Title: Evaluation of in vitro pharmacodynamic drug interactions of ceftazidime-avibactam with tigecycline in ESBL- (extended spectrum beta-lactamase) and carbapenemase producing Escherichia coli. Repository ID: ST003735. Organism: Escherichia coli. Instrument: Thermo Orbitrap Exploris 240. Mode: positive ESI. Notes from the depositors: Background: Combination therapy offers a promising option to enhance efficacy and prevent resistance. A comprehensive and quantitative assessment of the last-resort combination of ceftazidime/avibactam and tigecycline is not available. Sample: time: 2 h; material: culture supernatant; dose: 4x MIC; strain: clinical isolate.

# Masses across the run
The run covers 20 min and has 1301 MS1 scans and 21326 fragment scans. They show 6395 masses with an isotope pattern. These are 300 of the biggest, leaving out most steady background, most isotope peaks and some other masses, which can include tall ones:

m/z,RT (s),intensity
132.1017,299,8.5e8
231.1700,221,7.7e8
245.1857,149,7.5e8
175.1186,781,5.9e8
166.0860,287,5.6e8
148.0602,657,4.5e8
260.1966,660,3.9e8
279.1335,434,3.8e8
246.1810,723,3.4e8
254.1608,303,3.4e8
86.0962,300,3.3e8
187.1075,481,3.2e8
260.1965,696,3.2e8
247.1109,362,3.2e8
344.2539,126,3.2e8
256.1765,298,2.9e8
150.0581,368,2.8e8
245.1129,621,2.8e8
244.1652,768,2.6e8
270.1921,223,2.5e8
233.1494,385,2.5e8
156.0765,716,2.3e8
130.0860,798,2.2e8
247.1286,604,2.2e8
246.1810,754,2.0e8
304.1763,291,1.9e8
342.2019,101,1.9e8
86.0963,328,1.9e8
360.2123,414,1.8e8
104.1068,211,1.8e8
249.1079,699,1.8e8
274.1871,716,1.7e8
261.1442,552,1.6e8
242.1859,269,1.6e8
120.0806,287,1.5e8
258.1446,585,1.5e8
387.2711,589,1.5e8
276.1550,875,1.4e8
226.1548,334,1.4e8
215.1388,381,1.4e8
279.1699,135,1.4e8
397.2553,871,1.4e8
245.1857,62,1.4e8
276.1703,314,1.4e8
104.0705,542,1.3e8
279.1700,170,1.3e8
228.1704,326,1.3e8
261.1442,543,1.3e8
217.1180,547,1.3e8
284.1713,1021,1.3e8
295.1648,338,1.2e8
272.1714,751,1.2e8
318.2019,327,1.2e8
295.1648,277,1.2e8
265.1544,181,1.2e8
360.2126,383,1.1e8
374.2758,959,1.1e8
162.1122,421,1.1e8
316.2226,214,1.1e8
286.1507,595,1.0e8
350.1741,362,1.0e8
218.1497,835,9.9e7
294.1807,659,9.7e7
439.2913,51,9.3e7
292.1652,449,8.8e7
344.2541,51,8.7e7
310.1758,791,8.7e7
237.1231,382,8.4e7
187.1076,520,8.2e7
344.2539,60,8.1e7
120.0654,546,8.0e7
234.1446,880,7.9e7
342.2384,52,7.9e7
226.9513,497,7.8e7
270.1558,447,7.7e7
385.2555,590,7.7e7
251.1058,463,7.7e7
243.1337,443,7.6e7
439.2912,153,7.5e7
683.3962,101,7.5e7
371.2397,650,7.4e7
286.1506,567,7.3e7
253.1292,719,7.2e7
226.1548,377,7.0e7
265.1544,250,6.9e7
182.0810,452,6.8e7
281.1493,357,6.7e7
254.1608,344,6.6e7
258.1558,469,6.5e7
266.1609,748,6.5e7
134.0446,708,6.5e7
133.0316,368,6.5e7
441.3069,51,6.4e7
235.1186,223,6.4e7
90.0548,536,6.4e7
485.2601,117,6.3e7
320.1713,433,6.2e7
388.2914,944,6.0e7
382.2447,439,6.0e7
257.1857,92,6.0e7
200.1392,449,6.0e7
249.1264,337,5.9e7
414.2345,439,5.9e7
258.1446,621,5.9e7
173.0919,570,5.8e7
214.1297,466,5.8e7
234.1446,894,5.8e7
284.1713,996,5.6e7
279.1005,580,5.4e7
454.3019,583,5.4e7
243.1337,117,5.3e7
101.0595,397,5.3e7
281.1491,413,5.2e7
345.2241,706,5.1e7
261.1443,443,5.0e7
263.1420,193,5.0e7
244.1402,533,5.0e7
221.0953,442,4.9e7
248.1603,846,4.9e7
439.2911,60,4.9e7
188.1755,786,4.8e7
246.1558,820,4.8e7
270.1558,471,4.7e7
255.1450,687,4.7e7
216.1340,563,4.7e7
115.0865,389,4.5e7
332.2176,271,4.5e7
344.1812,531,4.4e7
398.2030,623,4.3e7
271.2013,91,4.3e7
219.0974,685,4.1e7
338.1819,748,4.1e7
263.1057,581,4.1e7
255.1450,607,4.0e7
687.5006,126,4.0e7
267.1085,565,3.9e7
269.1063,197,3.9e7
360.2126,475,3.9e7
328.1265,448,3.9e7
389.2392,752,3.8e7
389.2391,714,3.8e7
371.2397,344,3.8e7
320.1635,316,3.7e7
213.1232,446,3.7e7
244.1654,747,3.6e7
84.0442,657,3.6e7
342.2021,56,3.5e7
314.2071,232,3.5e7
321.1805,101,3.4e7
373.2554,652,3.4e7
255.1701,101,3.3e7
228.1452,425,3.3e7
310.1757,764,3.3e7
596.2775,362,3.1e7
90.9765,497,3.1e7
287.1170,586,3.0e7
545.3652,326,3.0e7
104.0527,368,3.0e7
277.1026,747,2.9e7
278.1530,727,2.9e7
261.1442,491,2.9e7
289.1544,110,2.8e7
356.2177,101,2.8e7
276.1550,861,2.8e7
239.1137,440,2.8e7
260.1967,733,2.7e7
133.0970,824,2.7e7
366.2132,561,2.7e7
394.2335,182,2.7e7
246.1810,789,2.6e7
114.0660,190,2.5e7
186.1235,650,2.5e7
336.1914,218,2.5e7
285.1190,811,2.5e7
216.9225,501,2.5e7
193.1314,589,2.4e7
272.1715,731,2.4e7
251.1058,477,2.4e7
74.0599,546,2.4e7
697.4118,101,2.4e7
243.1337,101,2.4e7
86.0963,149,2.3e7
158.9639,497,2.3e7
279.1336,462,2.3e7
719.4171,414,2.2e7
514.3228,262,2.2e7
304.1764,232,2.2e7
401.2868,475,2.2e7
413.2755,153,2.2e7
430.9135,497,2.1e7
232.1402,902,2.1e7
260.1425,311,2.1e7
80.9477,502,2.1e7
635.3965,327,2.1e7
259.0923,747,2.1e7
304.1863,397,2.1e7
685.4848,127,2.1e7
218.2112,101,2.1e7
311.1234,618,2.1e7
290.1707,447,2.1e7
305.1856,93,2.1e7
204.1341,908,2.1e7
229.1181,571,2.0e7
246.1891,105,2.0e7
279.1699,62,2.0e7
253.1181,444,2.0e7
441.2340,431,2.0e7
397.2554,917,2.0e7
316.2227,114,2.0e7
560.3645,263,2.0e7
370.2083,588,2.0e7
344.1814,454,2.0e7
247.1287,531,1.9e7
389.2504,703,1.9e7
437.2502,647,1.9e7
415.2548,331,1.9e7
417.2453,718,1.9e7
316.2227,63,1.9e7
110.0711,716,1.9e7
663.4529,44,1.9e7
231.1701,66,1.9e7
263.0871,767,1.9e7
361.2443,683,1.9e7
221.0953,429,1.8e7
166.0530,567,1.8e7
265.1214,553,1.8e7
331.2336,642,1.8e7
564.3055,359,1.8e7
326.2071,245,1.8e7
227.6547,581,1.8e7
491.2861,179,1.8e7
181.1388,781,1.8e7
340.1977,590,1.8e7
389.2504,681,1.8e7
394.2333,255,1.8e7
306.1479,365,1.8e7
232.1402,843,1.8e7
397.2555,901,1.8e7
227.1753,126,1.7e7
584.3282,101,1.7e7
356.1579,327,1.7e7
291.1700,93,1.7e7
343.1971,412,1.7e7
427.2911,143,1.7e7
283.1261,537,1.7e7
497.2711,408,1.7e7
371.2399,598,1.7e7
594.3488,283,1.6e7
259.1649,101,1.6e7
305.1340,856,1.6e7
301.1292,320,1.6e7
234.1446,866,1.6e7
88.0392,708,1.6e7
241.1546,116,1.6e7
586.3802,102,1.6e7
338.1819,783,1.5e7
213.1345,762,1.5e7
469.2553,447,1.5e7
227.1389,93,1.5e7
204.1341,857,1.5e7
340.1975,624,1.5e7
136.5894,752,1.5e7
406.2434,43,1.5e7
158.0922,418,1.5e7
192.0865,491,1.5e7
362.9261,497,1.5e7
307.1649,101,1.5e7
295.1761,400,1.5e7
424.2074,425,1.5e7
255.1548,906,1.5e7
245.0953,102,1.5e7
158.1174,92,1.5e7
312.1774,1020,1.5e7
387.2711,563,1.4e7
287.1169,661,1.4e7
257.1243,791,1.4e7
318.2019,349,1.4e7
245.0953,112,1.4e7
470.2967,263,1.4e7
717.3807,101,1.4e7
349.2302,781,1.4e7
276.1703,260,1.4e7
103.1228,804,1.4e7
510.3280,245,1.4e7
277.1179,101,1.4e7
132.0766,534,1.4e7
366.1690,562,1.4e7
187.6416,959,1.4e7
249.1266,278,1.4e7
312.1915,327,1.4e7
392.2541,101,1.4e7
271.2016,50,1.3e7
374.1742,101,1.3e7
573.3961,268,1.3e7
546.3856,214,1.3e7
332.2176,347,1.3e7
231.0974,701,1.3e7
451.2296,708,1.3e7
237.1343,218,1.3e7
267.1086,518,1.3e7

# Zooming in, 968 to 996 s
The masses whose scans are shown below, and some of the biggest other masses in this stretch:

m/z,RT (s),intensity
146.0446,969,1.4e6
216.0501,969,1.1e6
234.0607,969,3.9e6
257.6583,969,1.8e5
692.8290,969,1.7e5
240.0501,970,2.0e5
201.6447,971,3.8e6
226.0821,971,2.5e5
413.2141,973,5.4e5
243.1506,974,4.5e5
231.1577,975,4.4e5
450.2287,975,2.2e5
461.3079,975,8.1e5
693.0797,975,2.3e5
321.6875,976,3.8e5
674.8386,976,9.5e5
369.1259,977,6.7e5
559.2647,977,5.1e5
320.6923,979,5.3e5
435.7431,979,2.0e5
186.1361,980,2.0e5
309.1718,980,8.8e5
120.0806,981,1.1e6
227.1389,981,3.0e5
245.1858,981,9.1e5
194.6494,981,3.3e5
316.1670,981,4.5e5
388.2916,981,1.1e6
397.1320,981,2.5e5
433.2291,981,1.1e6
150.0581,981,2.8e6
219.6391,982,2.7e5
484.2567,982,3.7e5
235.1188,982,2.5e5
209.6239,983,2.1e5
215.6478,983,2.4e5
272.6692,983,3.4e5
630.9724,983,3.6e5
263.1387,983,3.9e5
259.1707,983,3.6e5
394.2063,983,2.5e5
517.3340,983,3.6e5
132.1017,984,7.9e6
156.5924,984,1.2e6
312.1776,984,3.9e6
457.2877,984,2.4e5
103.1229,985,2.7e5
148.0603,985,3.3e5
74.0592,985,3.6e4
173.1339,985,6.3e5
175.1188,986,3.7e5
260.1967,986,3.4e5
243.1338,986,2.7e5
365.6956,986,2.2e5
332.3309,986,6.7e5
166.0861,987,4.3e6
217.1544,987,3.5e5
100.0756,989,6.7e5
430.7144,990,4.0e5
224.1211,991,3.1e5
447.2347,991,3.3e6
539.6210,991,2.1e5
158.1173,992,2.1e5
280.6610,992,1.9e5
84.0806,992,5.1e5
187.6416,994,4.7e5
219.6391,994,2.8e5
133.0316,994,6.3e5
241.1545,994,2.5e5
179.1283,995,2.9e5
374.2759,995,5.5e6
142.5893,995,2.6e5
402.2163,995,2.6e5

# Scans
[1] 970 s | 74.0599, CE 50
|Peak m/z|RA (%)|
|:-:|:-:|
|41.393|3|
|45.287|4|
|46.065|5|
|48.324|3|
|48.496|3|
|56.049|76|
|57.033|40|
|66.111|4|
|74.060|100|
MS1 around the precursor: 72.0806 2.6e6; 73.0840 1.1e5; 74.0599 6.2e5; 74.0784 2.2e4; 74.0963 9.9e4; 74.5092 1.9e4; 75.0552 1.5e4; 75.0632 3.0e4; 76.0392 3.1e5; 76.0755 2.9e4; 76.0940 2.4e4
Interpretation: Ion C3H8NO+, likely [M+H]+ of C3H7NO; structure open. Confidence 0.89.
Peaks: 46.065 C2H8N+ loss of CO; 56.049 C3H6N+ loss of H2O; 57.033 C3H5O+ loss of NH3; 74.060 C3H8NO+ precursor
Ranked candidates for C3H7NO [M+H]+: Aminoacetone, CC(=O)CN (0.39); Propanamide, CCC(N)=O (0.09); 2-aminoprop-2-en-1-ol, C=C(N)CO (0.03); something else (0.49)

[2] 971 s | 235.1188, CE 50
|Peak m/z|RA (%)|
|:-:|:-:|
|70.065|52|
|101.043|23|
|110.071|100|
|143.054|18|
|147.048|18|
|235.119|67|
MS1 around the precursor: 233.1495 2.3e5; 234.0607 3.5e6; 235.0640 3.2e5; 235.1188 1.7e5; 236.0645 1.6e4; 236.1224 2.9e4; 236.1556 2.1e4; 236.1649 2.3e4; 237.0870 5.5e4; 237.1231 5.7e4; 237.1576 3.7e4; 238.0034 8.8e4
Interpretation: [M+H]+ of C11H14N4O2; best candidate, uncertain: Cyclo(his-pro), O=C1C(Cc2cnc[nH]2)N=C(O)C2CCCN12. Confidence 0.63. Likely class: Carboxylic acids and derivatives. The spectrum may be mixed.
Peaks: 70.065 C4H8N+; 110.071 C5H8N3+; 235.119 C11H15N4O2+ precursor
Ranked candidates for C11H14N4O2 [M+H]+: Cyclo(his-pro), O=C1C(Cc2cnc[nH]2)N=C(O)C2CCCN12 (0.63); something else (0.37)

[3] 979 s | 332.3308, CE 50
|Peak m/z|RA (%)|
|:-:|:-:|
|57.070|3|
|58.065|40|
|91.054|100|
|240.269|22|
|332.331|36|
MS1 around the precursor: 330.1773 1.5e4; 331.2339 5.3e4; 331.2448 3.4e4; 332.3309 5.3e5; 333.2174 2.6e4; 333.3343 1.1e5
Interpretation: [M]+ of C23H42N: Benzyl-dimethyl-tetradecylammonium, CCCCCCCCCCCCCC[N+](C)(C)Cc1ccccc1, or an isomer much like it. Confidence 0.96. Likely class: Benzene and substituted derivatives.
Peaks: 58.065 C3H8N+; 91.054 C7H7+; 240.269 C16H34N+ loss of C7H8; 332.331 C23H42N+ precursor

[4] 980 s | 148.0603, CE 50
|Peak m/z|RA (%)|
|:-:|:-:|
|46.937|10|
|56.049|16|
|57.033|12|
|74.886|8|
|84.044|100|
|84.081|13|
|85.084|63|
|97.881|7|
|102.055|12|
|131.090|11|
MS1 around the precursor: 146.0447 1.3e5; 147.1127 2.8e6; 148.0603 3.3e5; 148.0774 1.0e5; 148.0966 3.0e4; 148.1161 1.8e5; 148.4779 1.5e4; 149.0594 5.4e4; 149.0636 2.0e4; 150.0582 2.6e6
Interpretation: The ion is C5H10NO4+. Confidence 1.00. Likely class: Carboxylic acids and derivatives. May be an in-source fragment.
Peaks: 56.049 C3H6N+ loss of C2H4O4; 57.033 C3H5O+ loss of C2H5NO3; 84.044 C4H6NO+ loss of CH2O2 + H2O; 102.055 C4H8NO2+ loss of CH2O2

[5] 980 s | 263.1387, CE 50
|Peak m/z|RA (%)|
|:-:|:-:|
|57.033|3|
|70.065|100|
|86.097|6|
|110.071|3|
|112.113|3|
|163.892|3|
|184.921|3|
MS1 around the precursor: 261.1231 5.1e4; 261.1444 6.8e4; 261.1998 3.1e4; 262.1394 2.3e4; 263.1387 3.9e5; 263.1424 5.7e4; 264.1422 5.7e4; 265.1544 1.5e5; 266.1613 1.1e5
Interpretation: Ion C14H19N2O3+, likely [M+H]+ of C14H18N2O3; structure open. Confidence 0.95.
Peaks: 70.065 C4H8N+; 86.097 C5H12N+
Ranked candidates for C14H18N2O3 [M+H]+: Prolylyphenylalanine, O=C(O)C(Cc1ccccc1)NC(=O)C1CCCN1 (0.16); something else (0.84)

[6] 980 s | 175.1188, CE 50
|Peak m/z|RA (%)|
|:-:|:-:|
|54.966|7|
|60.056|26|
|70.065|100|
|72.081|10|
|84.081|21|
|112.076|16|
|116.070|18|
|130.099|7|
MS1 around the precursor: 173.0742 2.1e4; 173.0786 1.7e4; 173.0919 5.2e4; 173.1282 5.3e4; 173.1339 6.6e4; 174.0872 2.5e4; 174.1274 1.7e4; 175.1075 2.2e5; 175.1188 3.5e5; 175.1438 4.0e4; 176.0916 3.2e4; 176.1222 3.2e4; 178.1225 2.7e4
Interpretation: [M+H]+ of Arginine (C6H14N4O2); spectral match. N=C(N)NCCCC(N)C(=O)O A positional isomer or stereoisomer could give the same spectrum. Class: Carboxylic acids and derivatives.
Peaks: 70.065 C4H8N+; 72.081 C4H10N+; 116.070 C5H10NO2+ (*CCCC(N)C(=O)O)

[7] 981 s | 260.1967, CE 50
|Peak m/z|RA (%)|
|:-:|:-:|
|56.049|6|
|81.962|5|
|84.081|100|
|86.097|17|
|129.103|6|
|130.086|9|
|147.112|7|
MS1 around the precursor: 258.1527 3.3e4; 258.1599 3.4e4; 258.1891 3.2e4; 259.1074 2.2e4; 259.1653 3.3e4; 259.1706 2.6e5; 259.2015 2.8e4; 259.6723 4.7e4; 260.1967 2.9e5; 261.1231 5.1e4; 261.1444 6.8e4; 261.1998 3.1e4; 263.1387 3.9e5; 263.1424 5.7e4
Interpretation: C12H25N3O3, seen as [M+H]+. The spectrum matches H-Lys-Leu-OH, C(N)(CCCCN)C(=O)NC(CC(C)C)C(=O)O (MSI level 2). The spectrum does not separate it from Lysyl-Isoleucine (CCC(C)C(NC(=O)C(N)CCCCN)C(=O)O). Compound class: Organic acids and derivatives > Carboxylic acids and derivatives.
Peaks: 56.049 C3H6N+; 84.081 C5H10N+; 86.097 C5H12N+; 129.103 C6H13N2O+; 130.086 C6H12NO2+; 147.112 C6H15N2O2+

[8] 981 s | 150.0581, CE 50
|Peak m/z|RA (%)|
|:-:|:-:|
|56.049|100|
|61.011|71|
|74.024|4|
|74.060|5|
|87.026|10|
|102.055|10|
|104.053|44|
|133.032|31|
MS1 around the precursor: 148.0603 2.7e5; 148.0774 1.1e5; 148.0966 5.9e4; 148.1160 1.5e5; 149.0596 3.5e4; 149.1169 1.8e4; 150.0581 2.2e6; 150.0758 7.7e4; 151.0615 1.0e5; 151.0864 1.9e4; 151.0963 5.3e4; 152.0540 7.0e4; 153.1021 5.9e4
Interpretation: Level 2: Methionine | C5H11NO2S | [M+H]+ | CSCCC(N)C(=O)O. Belongs to Organic acids and derivatives > Carboxylic acids and derivatives.
Peaks: 56.049 C3H6N+ loss of C2H6O2S; 61.011 C2H5S+ loss of C3H7NO2; 74.024 C2H4NO2+ loss of C3H8S; 74.060 C3H8NO+ loss of C2H4OS; 87.026 C4H7S+ loss of CH5NO2; 102.055 C4H8NO2+ loss of CH4S; 104.053 C4H10NS+ loss of CH2O2; 133.032 C5H9O2S+ loss of NH3

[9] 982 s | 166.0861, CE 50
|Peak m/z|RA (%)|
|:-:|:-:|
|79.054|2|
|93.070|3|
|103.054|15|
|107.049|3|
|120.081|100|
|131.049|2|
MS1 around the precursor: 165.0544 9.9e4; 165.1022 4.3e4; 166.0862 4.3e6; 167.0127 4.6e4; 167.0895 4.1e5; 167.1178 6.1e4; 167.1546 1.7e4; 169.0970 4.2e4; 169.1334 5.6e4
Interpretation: [M+H]+ of Phenylalanine (C9H11NO2); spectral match. NC(Cc1ccccc1)C(=O)O. Compound class: Organic acids and derivatives > Carboxylic acids and derivatives.
Peaks: 79.054 C6H7+ loss of C3H5NO2; 93.070 C7H9+ loss of C2H3NO2; 103.054 C8H7+ loss of CH5NO2; 107.049 C7H7O+ loss of C2H5NO; 120.081 C8H10N+ loss of CH2O2; 131.049 C9H7O+ loss of H2O + NH3

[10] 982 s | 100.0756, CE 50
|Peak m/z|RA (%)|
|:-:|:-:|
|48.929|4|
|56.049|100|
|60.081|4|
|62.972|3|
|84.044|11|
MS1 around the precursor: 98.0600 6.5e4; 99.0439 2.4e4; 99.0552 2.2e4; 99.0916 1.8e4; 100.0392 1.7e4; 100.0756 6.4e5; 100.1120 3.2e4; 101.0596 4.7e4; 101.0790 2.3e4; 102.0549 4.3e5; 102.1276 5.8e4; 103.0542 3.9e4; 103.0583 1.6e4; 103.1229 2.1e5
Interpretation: The ion is C5H10NO+. Confidence 1.00.
Peaks: 56.049 C3H6N+ loss of C2H4O; 84.044 C4H6NO+ loss of CH4

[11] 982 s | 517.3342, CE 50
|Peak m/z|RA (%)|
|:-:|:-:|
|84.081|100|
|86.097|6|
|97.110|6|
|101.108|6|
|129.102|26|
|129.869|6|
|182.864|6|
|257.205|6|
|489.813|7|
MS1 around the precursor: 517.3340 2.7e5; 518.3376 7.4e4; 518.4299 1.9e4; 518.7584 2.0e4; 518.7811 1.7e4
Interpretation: Ion C23H45N6O7+, likely [M+H]+ of C23H44N6O7; structure open. Confidence 0.95. Likely class: Polypeptides.
Peaks: 84.081 C5H10N+; 86.097 C5H12N+; 101.108 C5H13N2+; 129.102 C6H13N2O+

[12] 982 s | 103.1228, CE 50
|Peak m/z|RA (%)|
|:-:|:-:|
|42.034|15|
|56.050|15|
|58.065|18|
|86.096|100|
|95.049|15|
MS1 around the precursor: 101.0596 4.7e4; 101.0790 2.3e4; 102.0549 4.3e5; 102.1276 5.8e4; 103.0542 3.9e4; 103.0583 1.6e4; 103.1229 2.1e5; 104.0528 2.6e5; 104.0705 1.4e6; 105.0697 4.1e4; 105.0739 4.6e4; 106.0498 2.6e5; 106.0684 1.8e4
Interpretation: Ion C5H15N2+, likely [M+H]+ of C5H14N2; structure open. Confidence 0.85. Likely class: Organonitrogen compounds.
Peaks: 42.034 C2H4N+; 56.050 C3H6N+; 58.065 C3H8N+ loss of C2H7N; 86.096 C5H12N+ loss of NH3
Ranked candidates for C5H14N2 [M+H]+: Cadaverine, NCCCCCN (0.12); Dimethylaminopropylamine, CN(C)CCCN (0.09); something else (0.79)

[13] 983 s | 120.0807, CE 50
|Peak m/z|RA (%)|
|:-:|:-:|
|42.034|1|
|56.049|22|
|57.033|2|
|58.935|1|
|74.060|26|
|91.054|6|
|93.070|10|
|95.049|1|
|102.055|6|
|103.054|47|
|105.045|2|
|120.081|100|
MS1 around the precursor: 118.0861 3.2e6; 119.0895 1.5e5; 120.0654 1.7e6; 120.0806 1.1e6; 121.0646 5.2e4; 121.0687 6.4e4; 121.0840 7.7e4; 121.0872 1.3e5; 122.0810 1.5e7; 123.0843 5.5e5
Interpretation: The ion is C8H10N+. May be an in-source fragment. Confidence 1.00.
Peaks: 56.049 C3H6N+ loss of C5H4; 91.054 C7H7+ loss of CH3N; 93.070 C7H9+ loss of HCN; 103.054 C8H7+ loss of NH3; 120.081 C8H10N+ precursor

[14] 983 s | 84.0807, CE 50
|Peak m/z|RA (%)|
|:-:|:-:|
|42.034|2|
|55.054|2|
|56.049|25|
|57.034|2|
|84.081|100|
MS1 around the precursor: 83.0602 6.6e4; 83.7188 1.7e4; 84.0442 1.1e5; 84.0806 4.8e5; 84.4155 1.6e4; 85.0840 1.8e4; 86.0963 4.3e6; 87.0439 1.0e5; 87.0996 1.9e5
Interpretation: The ion is C5H10N+. May be an in-source fragment. Confidence 1.00.
Peaks: 42.034 C2H4N+ loss of C3H6; 55.054 C4H7+ loss of CH3N; 56.049 C3H6N+ loss of C2H4; 84.081 C5H10N+ precursor

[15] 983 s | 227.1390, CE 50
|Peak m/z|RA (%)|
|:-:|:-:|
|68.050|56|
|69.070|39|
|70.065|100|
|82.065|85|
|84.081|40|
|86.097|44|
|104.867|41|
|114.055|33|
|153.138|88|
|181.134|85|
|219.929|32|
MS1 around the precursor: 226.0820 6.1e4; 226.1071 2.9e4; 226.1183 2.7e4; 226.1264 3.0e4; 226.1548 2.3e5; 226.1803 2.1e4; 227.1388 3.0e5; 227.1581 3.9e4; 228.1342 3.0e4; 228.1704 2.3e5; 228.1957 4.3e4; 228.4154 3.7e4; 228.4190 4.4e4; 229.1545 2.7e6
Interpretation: Ion C11H19N2O3+, likely [M+H]+ of C11H18N2O3; structure open. Confidence 0.91. Likely class: Carboxylic acids and derivatives.
Peaks: 68.050 C4H6N+; 69.070 C5H9+; 70.065 C4H8N+; 82.065 C5H8N+; 84.081 C5H10N+; 86.097 C5H12N+; 114.055 C5H8NO2+; 153.138 C9H17N2+ loss of C2H2O3; 181.134 C10H17N2O+ loss of CH2O2
Ranked candidates for C11H18N2O3 [M+H]+: cyclo(L-Leu-L-4-Hyp), CC(C)CC1NC(=O)C2CC(O)CN2C1=O (0.12); CC(C)CC1NC(=O)C2C(O)CCN2C1=O (0.10); CCC(C)C1NC(=O)C2C(O)CCN2C1=O (0.07); CCC(C)C1NC(=O)C2CCC(O)N2C1=O (0.04); Staphyloamide A, CCC(C)C1NC(=O)C2(O)CCCN2C1=O (0.04); something else (0.63)

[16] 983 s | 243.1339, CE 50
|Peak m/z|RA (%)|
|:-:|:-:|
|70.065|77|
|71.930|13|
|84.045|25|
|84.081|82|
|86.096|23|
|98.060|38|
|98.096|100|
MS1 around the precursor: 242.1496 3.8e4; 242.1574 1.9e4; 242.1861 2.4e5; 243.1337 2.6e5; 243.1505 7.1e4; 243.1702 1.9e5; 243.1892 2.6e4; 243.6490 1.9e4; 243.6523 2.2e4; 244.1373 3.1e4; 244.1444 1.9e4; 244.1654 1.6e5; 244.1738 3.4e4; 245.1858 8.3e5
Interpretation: The ion is C11H19N2O4+. Confidence 0.99.
Peaks: 70.065 C4H8N+; 84.045 C4H6NO+; 84.081 C5H10N+; 86.096 C5H12N+; 98.060 C5H8NO+; 98.096 C6H12N+

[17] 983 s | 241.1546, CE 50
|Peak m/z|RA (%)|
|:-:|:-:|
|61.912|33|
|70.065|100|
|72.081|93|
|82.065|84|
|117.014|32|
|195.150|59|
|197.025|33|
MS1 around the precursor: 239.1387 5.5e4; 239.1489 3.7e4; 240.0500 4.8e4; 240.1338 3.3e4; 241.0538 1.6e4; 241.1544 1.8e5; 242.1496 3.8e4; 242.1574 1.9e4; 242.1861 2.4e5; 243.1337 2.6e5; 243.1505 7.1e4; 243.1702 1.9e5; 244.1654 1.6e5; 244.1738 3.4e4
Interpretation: The ion is C12H21N2O3+. Confidence 1.00. Likely class: Carboxylic acids and derivatives.
Peaks: 70.065 C4H8N+; 72.081 C4H10N+; 82.065 C5H8N+; 195.150 C11H19N2O+ loss of CH2O2

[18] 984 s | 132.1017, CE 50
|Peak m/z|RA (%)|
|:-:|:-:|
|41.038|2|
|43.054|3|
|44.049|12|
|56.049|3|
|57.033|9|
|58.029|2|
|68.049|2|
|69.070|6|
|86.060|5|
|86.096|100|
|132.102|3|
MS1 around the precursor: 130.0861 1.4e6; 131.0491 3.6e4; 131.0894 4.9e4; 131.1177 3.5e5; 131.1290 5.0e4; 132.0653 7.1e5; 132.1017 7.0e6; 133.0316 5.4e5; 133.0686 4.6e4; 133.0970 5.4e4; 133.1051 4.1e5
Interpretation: Tentative: Leucine (C6H13NO2, [M+H]+), CC(C)CC(N)C(=O)O, or a close isomer. Alternative with the same formula: Norleucine (CCCCC(N)C(=O)O). Class: Organic acids and derivatives / Carboxylic acids and derivatives.
Peaks: 41.038 C3H5+ loss of C3H9NO2; 43.054 C3H7+ loss of C3H7NO2; 44.049 C2H6N+ loss of C4H8O2; 69.070 C5H9+ loss of CH5NO2; 86.096 C5H12N+ loss of CH2O2; 132.102 C6H14NO2+ precursor

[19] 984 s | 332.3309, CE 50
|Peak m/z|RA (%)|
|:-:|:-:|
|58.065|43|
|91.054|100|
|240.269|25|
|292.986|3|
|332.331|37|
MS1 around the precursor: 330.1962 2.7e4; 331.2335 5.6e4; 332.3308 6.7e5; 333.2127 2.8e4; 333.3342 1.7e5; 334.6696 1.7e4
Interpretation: [M]+ of C23H42N: Benzyl-dimethyl-tetradecylammonium, CCCCCCCCCCCCCC[N+](C)(C)Cc1ccccc1, or an isomer much like it. Confidence 0.96. Likely class: Benzene and substituted derivatives.
Peaks: 58.065 C3H8N+; 91.054 C7H7+; 240.269 C16H34N+ loss of C7H8; 332.331 C23H42N+ precursor

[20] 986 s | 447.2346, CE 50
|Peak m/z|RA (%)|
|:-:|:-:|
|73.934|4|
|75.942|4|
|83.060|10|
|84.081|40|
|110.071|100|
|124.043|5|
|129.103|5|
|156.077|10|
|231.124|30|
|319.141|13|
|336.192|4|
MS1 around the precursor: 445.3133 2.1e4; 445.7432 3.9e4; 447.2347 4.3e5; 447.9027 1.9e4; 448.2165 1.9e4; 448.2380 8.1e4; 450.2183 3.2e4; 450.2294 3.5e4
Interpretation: [M+H]+ of C21H30N6O5; probably NCCCCC(N)C(=O)NC(Cc1cnc[nH]1)C(=O)NC(Cc1ccc(O)cc1)C(=O)O or a near isomer. Confidence 0.73. Likely class: Polypeptides.
Peaks: 83.060 C4H7N2+; 84.081 C5H10N+; 110.071 C5H8N3+; 156.077 C6H10N3O2+; 231.124 C12H15N4O+; 319.141 C17H21NO5+•; 336.192 C17H26N3O4+

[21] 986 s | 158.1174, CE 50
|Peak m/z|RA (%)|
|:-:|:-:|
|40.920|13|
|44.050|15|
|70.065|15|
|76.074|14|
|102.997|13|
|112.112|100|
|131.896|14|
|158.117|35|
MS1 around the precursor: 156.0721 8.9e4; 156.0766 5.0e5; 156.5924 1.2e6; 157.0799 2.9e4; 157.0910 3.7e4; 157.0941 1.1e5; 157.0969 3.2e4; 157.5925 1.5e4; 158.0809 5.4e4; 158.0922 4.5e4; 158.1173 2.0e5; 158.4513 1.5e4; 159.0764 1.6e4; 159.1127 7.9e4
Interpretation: Ion C8H16NO2+, likely [M+H]+ of C8H15NO2; structure open. Confidence 0.73. Likely class: Carboxylic acids and derivatives.
Peaks: 44.050 C2H6N+; 70.065 C4H8N+ loss of C4H8O2; 112.112 C7H14N+ loss of CH2O2; 158.117 C8H16NO2+ precursor
Ranked candidates for C8H15NO2 [M+H]+: azocane-2-carboxylic acid, O=C(O)C1CCCCCCN1 (0.16); 3-ethyl-4-methylpyrrolidine-2-carboxylic acid, CCC1C(C)CNC1C(=O)O (0.04); something else (0.80)

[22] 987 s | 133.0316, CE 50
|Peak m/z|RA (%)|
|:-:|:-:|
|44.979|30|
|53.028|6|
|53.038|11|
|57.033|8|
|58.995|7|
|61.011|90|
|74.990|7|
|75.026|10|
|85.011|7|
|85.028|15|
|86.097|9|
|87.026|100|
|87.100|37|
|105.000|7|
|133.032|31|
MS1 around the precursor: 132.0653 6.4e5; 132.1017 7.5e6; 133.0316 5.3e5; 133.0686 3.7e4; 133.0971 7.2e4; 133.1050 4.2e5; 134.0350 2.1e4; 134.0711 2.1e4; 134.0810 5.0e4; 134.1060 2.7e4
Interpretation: Ion C5H9O2S+, likely [M+H]+ of C5H8O2S; structure open. Confidence 0.73. The spectrum may be mixed.
Peaks: 44.979 CHS+ loss of C4H8O2; 53.038 C4H5+ loss of CH4O2S; 57.033 C3H5O+ loss of C2H4OS; 58.995 C2H3S+ loss of C3H6O2; 61.011 C2H5S+ loss of C3H4O2; 74.990 C2H3OS+ loss of C3H6O; 75.026 C3H7S+ loss of C2H2O2; 85.011 C4H5S+ loss of CH4O2; 85.028 C4H5O2+ loss of CH4S; 87.026 C4H7S+ loss of CH2O2; 105.000 C3H5O2S+ loss of C2H4; 133.032 C5H9O2S+ precursor
Ranked candidates for C5H8O2S [M+H]+: 3-methylsulfanyloxolan-2-one, CSC1CCOC1=O (0.19); something else (0.81)

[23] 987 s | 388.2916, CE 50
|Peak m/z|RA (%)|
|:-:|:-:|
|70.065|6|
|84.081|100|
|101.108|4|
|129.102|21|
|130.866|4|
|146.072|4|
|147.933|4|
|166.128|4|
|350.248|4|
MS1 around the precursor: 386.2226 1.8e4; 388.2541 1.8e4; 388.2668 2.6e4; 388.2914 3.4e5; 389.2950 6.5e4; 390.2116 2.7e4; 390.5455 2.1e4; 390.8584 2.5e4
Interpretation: Ion C18H38N5O4+, likely [M+H]+ of C18H37N5O4; structure open. Confidence 0.95.
Peaks: 70.065 C4H8N+; 84.081 C5H10N+; 101.108 C5H13N2+; 129.102 C6H13N2O+
Ranked candidates for C18H37N5O4 [M+H]+: lysylleucyllysine, CC(C)CC(NC(=O)C(N)CCCCN)C(=O)NC(CCCCN)C(=O)O (0.13); leucyllysyllysine, CC(C)CC(N)C(=O)NC(CCCCN)C(=O)NC(CCCCN)C(=O)O (0.04); lysylisoleucyllysine, CCC(C)C(NC(=O)C(N)CCCCN)C(=O)NC(CCCCN)C(=O)O (0.04); something else (0.79)

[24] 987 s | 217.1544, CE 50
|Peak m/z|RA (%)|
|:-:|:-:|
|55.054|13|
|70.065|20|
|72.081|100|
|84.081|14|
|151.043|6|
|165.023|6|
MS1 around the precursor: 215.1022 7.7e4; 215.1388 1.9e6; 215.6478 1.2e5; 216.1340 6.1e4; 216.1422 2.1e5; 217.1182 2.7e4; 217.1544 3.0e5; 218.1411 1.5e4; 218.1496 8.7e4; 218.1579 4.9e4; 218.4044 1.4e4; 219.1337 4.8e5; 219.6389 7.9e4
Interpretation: Ion C10H21N2O3+, likely [M+H]+ of C10H20N2O3; structure open. Confidence 0.87.
Peaks: 55.054 C4H7+; 70.065 C4H8N+; 72.081 C4H10N+; 84.081 C5H10N+
Ranked candidates for C10H20N2O3 [M+H]+: Valylvaline, CC(C)C(N)C(=O)NC(C(=O)O)C(C)C (0.13); something else (0.87)

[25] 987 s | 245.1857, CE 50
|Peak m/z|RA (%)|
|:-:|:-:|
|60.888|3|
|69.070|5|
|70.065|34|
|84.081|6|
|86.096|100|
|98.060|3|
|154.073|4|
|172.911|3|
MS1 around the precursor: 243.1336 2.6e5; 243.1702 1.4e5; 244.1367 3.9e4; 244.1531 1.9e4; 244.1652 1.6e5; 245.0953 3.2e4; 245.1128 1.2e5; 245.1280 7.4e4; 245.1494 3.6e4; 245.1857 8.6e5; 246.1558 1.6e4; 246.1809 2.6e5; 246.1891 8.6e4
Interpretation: Tentatively H-Leu-Ile-OH, CCC(C)C(NC(=O)C(N)CC(C)C)C(=O)O or a related isomer (C12H24N2O3, [M+H]+). Confidence 0.57. Likely class: Carboxylic acids and derivatives.
Peaks: 69.070 C5H9+; 70.065 C4H8N+; 84.081 C5H10N+; 86.096 C5H12N+

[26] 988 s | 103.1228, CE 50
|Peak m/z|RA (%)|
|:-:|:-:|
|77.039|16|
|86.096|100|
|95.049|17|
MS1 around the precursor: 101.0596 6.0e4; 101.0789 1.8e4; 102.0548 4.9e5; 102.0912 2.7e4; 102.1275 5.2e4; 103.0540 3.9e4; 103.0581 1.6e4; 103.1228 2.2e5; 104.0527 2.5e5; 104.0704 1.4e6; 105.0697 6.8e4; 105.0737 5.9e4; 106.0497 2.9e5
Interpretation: Likely Cadaverine, NCCCCCN (C5H14N2, [M+H]+). Confidence 0.84. Likely class: Organonitrogen compounds.
Peaks: 86.096 C5H12N+ loss of NH3
Ranked candidates for C5H14N2 [M+H]+: Cadaverine, NCCCCCN (0.84); something else (0.16)

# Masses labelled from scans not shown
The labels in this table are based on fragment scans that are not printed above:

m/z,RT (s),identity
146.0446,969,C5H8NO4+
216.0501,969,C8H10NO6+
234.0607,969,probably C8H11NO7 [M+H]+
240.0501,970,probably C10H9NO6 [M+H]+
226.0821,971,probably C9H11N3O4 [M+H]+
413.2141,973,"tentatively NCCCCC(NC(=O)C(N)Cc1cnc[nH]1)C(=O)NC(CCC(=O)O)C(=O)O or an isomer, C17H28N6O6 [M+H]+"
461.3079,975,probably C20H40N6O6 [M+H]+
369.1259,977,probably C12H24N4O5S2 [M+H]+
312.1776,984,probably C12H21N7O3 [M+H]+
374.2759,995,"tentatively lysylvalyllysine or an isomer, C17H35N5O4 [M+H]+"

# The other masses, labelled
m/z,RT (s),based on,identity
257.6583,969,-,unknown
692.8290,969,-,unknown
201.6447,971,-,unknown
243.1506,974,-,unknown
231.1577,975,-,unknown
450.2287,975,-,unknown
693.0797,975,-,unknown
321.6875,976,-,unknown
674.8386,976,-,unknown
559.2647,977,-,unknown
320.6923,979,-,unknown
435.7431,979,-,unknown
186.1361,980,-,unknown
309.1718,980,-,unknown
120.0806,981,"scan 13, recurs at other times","C8H10N+ (perhaps background, or a peak's tail)"
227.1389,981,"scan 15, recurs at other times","probably C11H18N2O3 [M+H]+ (perhaps background, or a peak's tail)"
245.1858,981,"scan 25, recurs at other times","tentatively H-Leu-Ile-OH or an isomer, C12H24N2O3 [M+H]+ (perhaps background, or a peak's tail)"
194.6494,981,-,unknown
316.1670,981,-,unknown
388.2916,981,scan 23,probably C18H37N5O4 [M+H]+
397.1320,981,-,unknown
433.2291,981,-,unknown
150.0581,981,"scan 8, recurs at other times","putatively Methionine, C5H11NO2S [M+H]+ (perhaps background, or a peak's tail)"
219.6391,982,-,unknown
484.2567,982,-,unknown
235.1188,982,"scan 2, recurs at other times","tentatively Cyclo(his-pro), C11H14N4O2 [M+H]+ (the spectrum may be mixed) (perhaps background, or a peak's tail)"
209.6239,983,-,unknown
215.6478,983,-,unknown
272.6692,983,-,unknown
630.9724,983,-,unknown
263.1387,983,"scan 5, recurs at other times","probably C14H18N2O3 [M+H]+ (perhaps background, or a peak's tail)"
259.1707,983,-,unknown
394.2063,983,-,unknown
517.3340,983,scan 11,probably C23H44N6O7 [M+H]+
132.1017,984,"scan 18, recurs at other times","tentatively Leucine or an isomer, C6H13NO2 [M+H]+ (perhaps background, or a peak's tail)"
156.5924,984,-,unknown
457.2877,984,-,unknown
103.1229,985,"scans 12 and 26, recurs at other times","likely Cadaverine, C5H14N2 [M+H]+ (perhaps background, or a peak's tail)"
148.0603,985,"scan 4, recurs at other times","C5H10NO4+ (perhaps background, or a peak's tail)"
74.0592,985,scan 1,probably C3H7NO [M+H]+
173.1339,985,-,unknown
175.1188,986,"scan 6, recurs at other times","putatively Arginine, C6H14N4O2 [M+H]+ (perhaps background, or a peak's tail)"
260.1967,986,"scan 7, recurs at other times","putatively H-Lys-Leu-OH or an isomer, C12H25N3O3 [M+H]+ (perhaps background, or a peak's tail)"
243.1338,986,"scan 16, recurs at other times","C11H19N2O4+ (perhaps background, or a peak's tail)"
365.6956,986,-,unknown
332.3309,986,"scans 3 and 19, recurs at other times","Benzyl-dimethyl-tetradecylammonium or an isomer, C23H42N [M]+, usually a lab contaminant (perhaps background, or a peak's tail)"
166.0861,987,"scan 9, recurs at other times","putatively Phenylalanine, C9H11NO2 [M+H]+ (perhaps background, or a peak's tail)"
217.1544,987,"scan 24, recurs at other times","probably C10H20N2O3 [M+H]+ (perhaps background, or a peak's tail)"
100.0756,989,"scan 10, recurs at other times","C5H10NO+ (perhaps background, or a peak's tail)"
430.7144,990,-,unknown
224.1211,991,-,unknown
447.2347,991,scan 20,"likely NCCCCC(N)C(=O)NC(Cc1cnc[nH]1)C(=O)NC(Cc1ccc(O)cc1)C(=O)O or an isomer, C21H30N6O5 [M+H]+"
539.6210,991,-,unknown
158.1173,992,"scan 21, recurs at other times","probably C8H15NO2 [M+H]+ (perhaps background, or a peak's tail)"
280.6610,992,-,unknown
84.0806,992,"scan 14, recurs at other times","C5H10N+ (perhaps background, or a peak's tail)"
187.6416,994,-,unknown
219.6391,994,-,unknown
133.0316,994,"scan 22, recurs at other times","probably C5H8O2S [M+H]+ (the spectrum may be mixed) (perhaps background, or a peak's tail)"
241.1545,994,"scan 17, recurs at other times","C12H21N2O3+ (perhaps background, or a peak's tail)"
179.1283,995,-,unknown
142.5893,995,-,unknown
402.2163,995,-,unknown